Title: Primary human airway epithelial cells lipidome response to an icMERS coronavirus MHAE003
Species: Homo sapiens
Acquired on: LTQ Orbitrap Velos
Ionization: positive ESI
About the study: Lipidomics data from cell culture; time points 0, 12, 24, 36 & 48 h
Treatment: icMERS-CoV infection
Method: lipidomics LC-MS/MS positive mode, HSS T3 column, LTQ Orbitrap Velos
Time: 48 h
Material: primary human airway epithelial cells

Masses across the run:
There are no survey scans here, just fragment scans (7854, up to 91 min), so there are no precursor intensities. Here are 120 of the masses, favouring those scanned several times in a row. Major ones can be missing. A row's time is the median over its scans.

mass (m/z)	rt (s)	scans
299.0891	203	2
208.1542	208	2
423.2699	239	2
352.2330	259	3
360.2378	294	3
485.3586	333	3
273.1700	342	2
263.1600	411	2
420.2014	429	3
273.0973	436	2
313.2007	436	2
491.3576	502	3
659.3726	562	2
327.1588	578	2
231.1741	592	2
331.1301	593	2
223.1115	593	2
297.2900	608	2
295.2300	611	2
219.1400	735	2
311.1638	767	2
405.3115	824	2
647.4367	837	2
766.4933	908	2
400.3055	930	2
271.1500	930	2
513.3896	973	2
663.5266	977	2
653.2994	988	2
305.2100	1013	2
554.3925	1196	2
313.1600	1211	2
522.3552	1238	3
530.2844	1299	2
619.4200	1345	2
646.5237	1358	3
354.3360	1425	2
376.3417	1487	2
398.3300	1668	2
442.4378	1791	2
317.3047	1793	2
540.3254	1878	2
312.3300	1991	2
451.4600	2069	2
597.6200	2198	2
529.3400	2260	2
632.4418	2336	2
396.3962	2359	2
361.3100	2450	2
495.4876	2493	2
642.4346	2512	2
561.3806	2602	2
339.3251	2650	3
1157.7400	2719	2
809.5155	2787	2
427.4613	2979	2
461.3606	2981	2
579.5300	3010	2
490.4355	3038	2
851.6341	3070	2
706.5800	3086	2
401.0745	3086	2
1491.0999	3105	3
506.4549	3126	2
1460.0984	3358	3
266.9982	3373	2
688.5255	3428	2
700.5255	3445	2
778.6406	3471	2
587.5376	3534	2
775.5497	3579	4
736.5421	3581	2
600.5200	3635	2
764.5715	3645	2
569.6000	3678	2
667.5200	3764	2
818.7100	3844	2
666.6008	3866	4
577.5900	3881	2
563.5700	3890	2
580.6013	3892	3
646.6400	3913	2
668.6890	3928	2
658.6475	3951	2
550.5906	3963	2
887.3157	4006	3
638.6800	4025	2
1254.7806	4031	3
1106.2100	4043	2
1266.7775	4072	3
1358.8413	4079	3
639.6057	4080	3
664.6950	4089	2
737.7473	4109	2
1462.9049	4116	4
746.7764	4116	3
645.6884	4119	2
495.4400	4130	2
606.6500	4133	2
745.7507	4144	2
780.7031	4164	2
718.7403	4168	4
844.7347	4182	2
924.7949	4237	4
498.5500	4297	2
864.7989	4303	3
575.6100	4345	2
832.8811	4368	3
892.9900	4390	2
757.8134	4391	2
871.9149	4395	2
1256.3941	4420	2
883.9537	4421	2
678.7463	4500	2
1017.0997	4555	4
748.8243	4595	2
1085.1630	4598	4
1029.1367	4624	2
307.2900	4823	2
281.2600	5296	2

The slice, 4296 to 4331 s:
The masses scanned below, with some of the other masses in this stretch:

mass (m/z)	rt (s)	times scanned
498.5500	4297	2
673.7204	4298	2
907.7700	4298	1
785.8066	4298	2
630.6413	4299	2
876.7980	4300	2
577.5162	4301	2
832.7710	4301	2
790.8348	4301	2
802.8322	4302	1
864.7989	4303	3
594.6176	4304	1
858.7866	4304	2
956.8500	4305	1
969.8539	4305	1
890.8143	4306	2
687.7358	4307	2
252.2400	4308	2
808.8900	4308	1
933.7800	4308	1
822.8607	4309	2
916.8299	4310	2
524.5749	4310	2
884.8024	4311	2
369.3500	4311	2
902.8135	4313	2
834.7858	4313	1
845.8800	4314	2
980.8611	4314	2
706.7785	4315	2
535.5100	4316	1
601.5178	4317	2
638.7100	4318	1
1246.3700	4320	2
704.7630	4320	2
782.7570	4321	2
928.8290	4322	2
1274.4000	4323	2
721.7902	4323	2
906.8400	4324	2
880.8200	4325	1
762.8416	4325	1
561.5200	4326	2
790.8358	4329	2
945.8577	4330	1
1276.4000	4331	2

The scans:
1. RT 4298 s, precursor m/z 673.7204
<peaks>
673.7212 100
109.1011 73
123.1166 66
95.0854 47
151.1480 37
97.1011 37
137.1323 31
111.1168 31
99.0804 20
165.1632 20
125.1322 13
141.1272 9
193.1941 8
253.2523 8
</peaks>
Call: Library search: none. Tentative formulas, best first: C47H93O+ 0.57. If right, neutral C47H92O, [M+H]+. Assuming C47H93O+: peaks explained: 253.2523 C17H33O+, 193.1941 C14H25+, 165.1632 C12H21+, 151.1480 C11H19+, 141.1272 C9H17O+, 137.1323 C10H17+, 125.1322 C9H17+, 123.1166 C9H15+, 111.1168 C8H15+, 109.1011 C8H13+, 99.0804 C6H11O+, 97.1011 C7H13+, 95.0854 C7H11+.

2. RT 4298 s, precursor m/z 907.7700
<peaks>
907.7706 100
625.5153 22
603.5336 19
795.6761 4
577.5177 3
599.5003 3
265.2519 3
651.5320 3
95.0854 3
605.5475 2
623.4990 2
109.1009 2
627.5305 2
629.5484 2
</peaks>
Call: Likely formula C57H104O6 ([M+Na]+, ion C57H104NaO6+).
Assigned peaks: m/z 95.0854 C7H11+; m/z 109.1009 C8H13+; m/z 265.2519 C18H33O+; m/z 623.4990 C39H68NaO4+; m/z 651.5320 C41H72NaO4+; m/z 907.7706 C57H104NaO6+ (precursor)

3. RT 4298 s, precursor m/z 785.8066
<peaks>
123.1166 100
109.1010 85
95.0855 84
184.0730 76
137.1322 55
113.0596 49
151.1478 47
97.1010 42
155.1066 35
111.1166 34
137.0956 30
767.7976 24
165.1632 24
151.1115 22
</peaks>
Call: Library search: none. No formula scored well. Mass differences fit H2O to 767.7976. Fragments with one fitting formula: 165.1632 C12H21+, 151.1478 C11H19+, 137.1322 C10H17+, 123.1166 C9H15+, 111.1166 C8H15+, 109.1010 C8H13+, 97.1010 C7H13+, 95.0855 C7H11+.

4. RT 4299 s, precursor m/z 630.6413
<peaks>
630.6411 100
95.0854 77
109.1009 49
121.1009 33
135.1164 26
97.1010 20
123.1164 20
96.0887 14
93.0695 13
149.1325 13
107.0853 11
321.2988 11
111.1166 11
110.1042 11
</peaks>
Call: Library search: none. No formula scored well. Fragments with one fitting formula: 149.1325 C11H17+, 135.1164 C10H15+, 123.1164 C9H15+, 121.1009 C9H13+, 111.1166 C8H15+, 109.1009 C8H13+, 107.0853 C8H11+, 97.1010 C7H13+, 95.0854 C7H11+, 93.0695 C7H9+.

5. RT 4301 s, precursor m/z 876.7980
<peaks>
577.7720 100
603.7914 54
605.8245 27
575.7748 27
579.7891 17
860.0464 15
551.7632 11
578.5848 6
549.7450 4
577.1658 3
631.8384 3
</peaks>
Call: Best ion formula, uncertain: C55H106NO6+.

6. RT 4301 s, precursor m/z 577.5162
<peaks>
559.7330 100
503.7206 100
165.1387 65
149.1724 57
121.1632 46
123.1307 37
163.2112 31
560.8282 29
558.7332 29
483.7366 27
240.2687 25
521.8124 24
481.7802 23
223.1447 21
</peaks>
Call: Ion formula C37H69O4+; adduct and structure open. This scan alone may not settle the call.

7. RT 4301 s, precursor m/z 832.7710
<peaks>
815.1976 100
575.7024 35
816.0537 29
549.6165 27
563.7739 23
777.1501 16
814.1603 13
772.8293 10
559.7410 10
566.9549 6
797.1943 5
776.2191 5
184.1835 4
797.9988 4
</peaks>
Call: Best ion formula, uncertain: C53H102NO5+. This scan alone may not settle the call.

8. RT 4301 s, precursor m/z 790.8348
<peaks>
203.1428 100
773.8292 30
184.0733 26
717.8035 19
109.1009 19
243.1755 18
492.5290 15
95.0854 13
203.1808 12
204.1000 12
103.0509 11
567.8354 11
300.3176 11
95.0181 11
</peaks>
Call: Best ion formula, uncertain: C53H108NO2+.

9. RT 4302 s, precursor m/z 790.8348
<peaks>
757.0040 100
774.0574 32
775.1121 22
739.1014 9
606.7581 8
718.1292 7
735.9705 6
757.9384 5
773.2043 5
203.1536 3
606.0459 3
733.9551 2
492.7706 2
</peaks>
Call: Best ion formula, uncertain: C53H108NO2+. This scan alone may not settle the call. Some main peaks are unassigned, so the spectrum may be mixed.

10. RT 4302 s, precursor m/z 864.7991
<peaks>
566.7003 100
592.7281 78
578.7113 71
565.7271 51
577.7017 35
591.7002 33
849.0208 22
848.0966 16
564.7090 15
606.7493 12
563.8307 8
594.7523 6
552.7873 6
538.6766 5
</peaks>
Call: Best ion formula, uncertain: C54H106NO6+.

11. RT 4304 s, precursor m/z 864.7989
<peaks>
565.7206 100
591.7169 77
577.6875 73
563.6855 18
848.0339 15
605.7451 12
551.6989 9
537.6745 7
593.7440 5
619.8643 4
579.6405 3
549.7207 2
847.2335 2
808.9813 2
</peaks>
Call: Best ion formula, uncertain: C54H106NO6+.

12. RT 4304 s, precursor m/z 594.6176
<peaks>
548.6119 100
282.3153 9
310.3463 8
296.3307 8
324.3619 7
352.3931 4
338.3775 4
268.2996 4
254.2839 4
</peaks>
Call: Best ion formula, uncertain: C39H80NO2+. Class: Carboxylic acids and derivatives.
Assigned peaks: m/z 282.3153 C19H40N+; m/z 296.3307 C20H42N+; m/z 310.3463 C21H44N+; m/z 324.3619 C22H46N+; m/z 338.3775 C23H48N+; m/z 352.3931 C24H50N+; m/z 548.6119 C38H78N+ (loss of CH2O2)

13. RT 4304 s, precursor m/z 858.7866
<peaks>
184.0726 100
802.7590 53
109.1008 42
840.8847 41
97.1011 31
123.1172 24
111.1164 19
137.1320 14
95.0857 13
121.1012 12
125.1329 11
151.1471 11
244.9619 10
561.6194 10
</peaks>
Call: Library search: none. No formula scored well. Fragments with one fitting formula: 151.1471 C11H19+, 137.1320 C10H17+, 125.1329 C9H17+, 123.1172 C9H15+, 121.1012 C9H13+, 111.1164 C8H15+, 109.1008 C8H13+, 97.1011 C7H13+, 95.0857 C7H11+.

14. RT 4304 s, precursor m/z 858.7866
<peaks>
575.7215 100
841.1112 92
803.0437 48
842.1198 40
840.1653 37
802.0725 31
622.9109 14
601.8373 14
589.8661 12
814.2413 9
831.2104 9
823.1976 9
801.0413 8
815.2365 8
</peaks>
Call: Best ion formula, uncertain: C55H104NO5+. This scan alone may not settle the call. Some main peaks are unassigned, so the spectrum may be mixed.

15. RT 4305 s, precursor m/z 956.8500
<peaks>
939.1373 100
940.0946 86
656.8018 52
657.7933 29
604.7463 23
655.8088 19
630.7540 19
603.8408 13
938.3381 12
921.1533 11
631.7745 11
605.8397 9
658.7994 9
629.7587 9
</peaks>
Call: Best ion formula, uncertain: C61H112NO6+. The selected precursor is its M+2 isotope peak.

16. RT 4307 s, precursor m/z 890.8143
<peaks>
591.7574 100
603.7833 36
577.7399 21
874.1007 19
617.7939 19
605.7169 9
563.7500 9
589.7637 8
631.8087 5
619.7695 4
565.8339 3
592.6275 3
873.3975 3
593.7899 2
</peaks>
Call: Ion formula C56H108NO6+; adduct and structure open. This scan alone may not settle the call.

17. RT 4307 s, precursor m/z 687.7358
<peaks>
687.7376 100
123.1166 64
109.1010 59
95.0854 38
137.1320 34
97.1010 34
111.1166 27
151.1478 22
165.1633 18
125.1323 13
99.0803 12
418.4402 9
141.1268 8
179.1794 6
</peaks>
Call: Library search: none. Tentative formulas, best first: C48H95O+ 0.67. If right, neutral C48H94O, [M+H]+. Assuming C48H95O+: fragment formulas: 179.1794 C13H23+, 165.1633 C12H21+, 151.1478 C11H19+, 141.1268 C9H17O+, 137.1320 C10H17+, 125.1323 C9H17+, 123.1166 C9H15+, 111.1166 C8H15+, 109.1010 C8H13+, 99.0803 C6H11O+, 97.1010 C7H13+, 95.0854 C7H11+.

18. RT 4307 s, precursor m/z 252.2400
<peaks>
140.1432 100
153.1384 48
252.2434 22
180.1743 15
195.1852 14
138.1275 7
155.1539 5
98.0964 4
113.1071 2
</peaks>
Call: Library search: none. No formula scored well.

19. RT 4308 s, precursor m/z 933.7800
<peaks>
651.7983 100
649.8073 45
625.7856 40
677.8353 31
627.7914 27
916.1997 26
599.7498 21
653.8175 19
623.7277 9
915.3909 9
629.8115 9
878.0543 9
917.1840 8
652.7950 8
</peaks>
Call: Best ion formula, uncertain: C59H106NaO6+. This ion alone may not settle the call.

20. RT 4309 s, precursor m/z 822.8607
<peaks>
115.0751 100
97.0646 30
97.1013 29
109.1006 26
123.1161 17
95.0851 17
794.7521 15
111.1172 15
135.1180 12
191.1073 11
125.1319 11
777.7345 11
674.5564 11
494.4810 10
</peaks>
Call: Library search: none. No formula scored well. Fragments with one fitting formula: 125.1319 C9H17+, 123.1161 C9H15+, 111.1172 C8H15+, 109.1006 C8H13+, 97.1013 C7H13+, 95.0851 C7H11+.

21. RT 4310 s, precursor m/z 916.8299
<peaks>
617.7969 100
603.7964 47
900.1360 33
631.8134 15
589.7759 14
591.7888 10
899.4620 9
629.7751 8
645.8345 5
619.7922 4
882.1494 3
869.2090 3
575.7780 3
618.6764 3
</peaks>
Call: Best ion formula, uncertain: C58H110NO6+.

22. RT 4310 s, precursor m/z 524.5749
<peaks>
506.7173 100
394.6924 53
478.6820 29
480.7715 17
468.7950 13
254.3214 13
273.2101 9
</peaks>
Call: Best ion formula, uncertain: C35H74NO+.

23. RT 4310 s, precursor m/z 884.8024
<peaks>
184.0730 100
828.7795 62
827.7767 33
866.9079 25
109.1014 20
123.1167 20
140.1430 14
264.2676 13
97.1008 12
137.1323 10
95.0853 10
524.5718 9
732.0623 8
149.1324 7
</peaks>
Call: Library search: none. No formula scored well. Fragments with one fitting formula: 149.1324 C11H17+, 140.1430 C9H18N+, 137.1323 C10H17+, 123.1167 C9H15+, 109.1014 C8H13+, 97.1008 C7H13+, 95.0853 C7H11+.

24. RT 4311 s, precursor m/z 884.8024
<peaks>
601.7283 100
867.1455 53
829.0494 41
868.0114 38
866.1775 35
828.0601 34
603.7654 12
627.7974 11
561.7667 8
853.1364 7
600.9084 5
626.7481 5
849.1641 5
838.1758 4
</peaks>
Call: Best ion formula, uncertain: C57H106NO5+. This scan alone may not settle the call.

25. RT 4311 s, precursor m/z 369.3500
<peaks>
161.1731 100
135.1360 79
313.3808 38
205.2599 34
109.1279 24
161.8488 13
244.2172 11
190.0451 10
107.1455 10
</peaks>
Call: Ion formula C27H45+; adduct and structure open. This scan alone may not settle the call. Some main peaks are unassigned, so the spectrum may be mixed.

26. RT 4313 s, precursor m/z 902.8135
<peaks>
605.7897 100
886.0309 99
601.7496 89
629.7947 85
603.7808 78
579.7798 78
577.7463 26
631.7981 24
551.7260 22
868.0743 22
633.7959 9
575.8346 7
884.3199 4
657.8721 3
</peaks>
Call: Best ion formula, uncertain: C57H108NO6+.

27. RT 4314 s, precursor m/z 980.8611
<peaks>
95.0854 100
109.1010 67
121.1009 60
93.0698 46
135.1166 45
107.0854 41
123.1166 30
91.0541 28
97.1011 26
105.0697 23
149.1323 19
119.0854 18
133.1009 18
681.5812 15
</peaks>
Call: Best ion formula, uncertain: C63H114NO6+.
Assigned peaks: m/z 91.0541 C7H7+; m/z 93.0698 C7H9+; m/z 95.0854 C7H11+; m/z 97.1011 C7H13+; m/z 105.0697 C8H9+; m/z 107.0854 C8H11+; m/z 109.1010 C8H13+; m/z 119.0854 C9H11+; m/z 121.1009 C9H13+; m/z 123.1166 C9H15+; m/z 133.1009 C10H13+; m/z 135.1166 C10H15+; m/z 149.1323 C11H17+; m/z 681.5812 C45H77O4+

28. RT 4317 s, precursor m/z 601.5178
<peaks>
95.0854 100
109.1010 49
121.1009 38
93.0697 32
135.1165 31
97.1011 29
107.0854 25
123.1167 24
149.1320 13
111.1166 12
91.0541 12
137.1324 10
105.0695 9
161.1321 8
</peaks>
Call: Likely formula C39H70O5 ([M+H-H2O]+, ion C39H69O4+).
Assigned peaks: m/z 91.0541 C7H7+; m/z 93.0697 C7H9+; m/z 95.0854 C7H11+; m/z 97.1011 C7H13+; m/z 105.0695 C8H9+; m/z 107.0854 C8H11+; m/z 109.1010 C8H13+; m/z 111.1166 C8H15+; m/z 121.1009 C9H13+; m/z 123.1167 C9H15+; m/z 135.1165 C10H15+; m/z 137.1324 C10H17+; m/z 149.1320 C11H17+; m/z 161.1321 C12H17+

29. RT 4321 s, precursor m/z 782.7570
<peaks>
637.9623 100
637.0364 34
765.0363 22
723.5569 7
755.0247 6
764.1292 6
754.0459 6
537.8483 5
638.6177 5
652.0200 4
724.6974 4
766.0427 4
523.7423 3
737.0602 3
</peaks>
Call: Best ion formula, uncertain: C49H100NO5+.

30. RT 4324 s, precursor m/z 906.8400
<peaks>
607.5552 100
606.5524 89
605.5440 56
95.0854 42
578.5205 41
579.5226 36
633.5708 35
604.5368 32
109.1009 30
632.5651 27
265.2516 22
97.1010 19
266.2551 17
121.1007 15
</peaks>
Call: Best ion formula, uncertain: C57H112NO6+. This scan alone may not settle the call.
Assigned peaks: m/z 95.0854 C7H11+; m/z 97.1010 C7H13+; m/z 109.1009 C8H13+; m/z 121.1007 C9H13+; m/z 265.2516 C18H33O+; m/z 633.5708 C40H75NO4+•

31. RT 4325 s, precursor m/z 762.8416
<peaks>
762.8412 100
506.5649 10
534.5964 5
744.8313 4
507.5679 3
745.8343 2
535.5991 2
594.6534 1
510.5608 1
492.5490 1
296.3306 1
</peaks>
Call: [M]+ of C52H108NO; a weak lead is hexadecyl-hydroxy-dioctadecylazanium, CCCCCCCCCCCCCCCCCC[N+](O)(CCCCCCCCCCCCCCCC)CCCCCCCCCCCCCCCCCC or something close to it.
Assigned peaks: m/z 296.3306 C20H42N+; m/z 492.5490 C34H70N+; m/z 506.5649 C35H72N+; m/z 510.5608 C34H72NO+; m/z 534.5964 C37H76N+; m/z 594.6534 C40H84NO+; m/z 744.8313 C52H106N+ (loss of H2O); m/z 762.8412 C52H108NO+ (precursor)

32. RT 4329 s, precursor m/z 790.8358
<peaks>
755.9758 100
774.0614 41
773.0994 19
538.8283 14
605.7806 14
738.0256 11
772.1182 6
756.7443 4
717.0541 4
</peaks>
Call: Best ion formula, uncertain: C53H108NO2+. This scan alone may not settle the call. Some main peaks are unassigned, so the spectrum may be mixed.

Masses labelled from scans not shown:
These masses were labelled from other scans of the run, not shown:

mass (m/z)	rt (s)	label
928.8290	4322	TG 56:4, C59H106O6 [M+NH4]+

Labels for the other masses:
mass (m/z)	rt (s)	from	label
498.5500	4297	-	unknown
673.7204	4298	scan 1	unknown
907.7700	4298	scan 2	probably C57H104O6 [M+Na]+
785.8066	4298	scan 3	unknown
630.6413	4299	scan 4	unknown
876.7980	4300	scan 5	tentatively C55H106NO6+
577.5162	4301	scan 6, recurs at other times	probably C37H69O4+ (perhaps background, or a peak's tail)
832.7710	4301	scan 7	tentatively C53H102NO5+
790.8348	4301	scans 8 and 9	tentatively C53H108NO2+
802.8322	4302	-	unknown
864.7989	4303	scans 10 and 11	tentatively C54H106NO6+
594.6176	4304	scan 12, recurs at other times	tentatively C39H80NO2+ (perhaps background, or a peak's tail)
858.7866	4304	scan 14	tentatively C55H104NO5+ (the spectrum may be mixed)
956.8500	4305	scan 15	perhaps an isotope peak of C61H112NO6+
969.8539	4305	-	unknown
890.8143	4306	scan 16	probably C56H108NO6+
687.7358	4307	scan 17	unknown
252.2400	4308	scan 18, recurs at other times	unknown (perhaps background, or a peak's tail)
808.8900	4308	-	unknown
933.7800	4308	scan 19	tentatively C59H106NaO6+
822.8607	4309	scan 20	unknown
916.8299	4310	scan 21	tentatively C58H110NO6+
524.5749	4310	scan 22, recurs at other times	tentatively C35H74NO+ (perhaps background, or a peak's tail)
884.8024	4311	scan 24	tentatively C57H106NO5+
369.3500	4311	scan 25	probably C27H45+ (the spectrum may be mixed)
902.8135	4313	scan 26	tentatively C57H108NO6+
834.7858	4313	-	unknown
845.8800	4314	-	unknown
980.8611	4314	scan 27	tentatively C63H114NO6+
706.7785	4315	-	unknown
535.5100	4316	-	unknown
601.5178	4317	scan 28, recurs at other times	probably C39H70O5 [M+H-H2O]+ (perhaps background, or a peak's tail)
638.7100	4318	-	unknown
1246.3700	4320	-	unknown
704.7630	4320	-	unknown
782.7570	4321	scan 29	tentatively C49H100NO5+
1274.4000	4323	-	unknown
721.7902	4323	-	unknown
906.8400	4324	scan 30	tentatively C57H112NO6+
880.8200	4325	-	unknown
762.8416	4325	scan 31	tentatively hexadecyl-hydroxy-dioctadecylazanium or an isomer, C52H108NO [M]+, usually a lab contaminant
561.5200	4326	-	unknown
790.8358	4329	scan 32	tentatively C53H108NO2+ (the spectrum may be mixed)
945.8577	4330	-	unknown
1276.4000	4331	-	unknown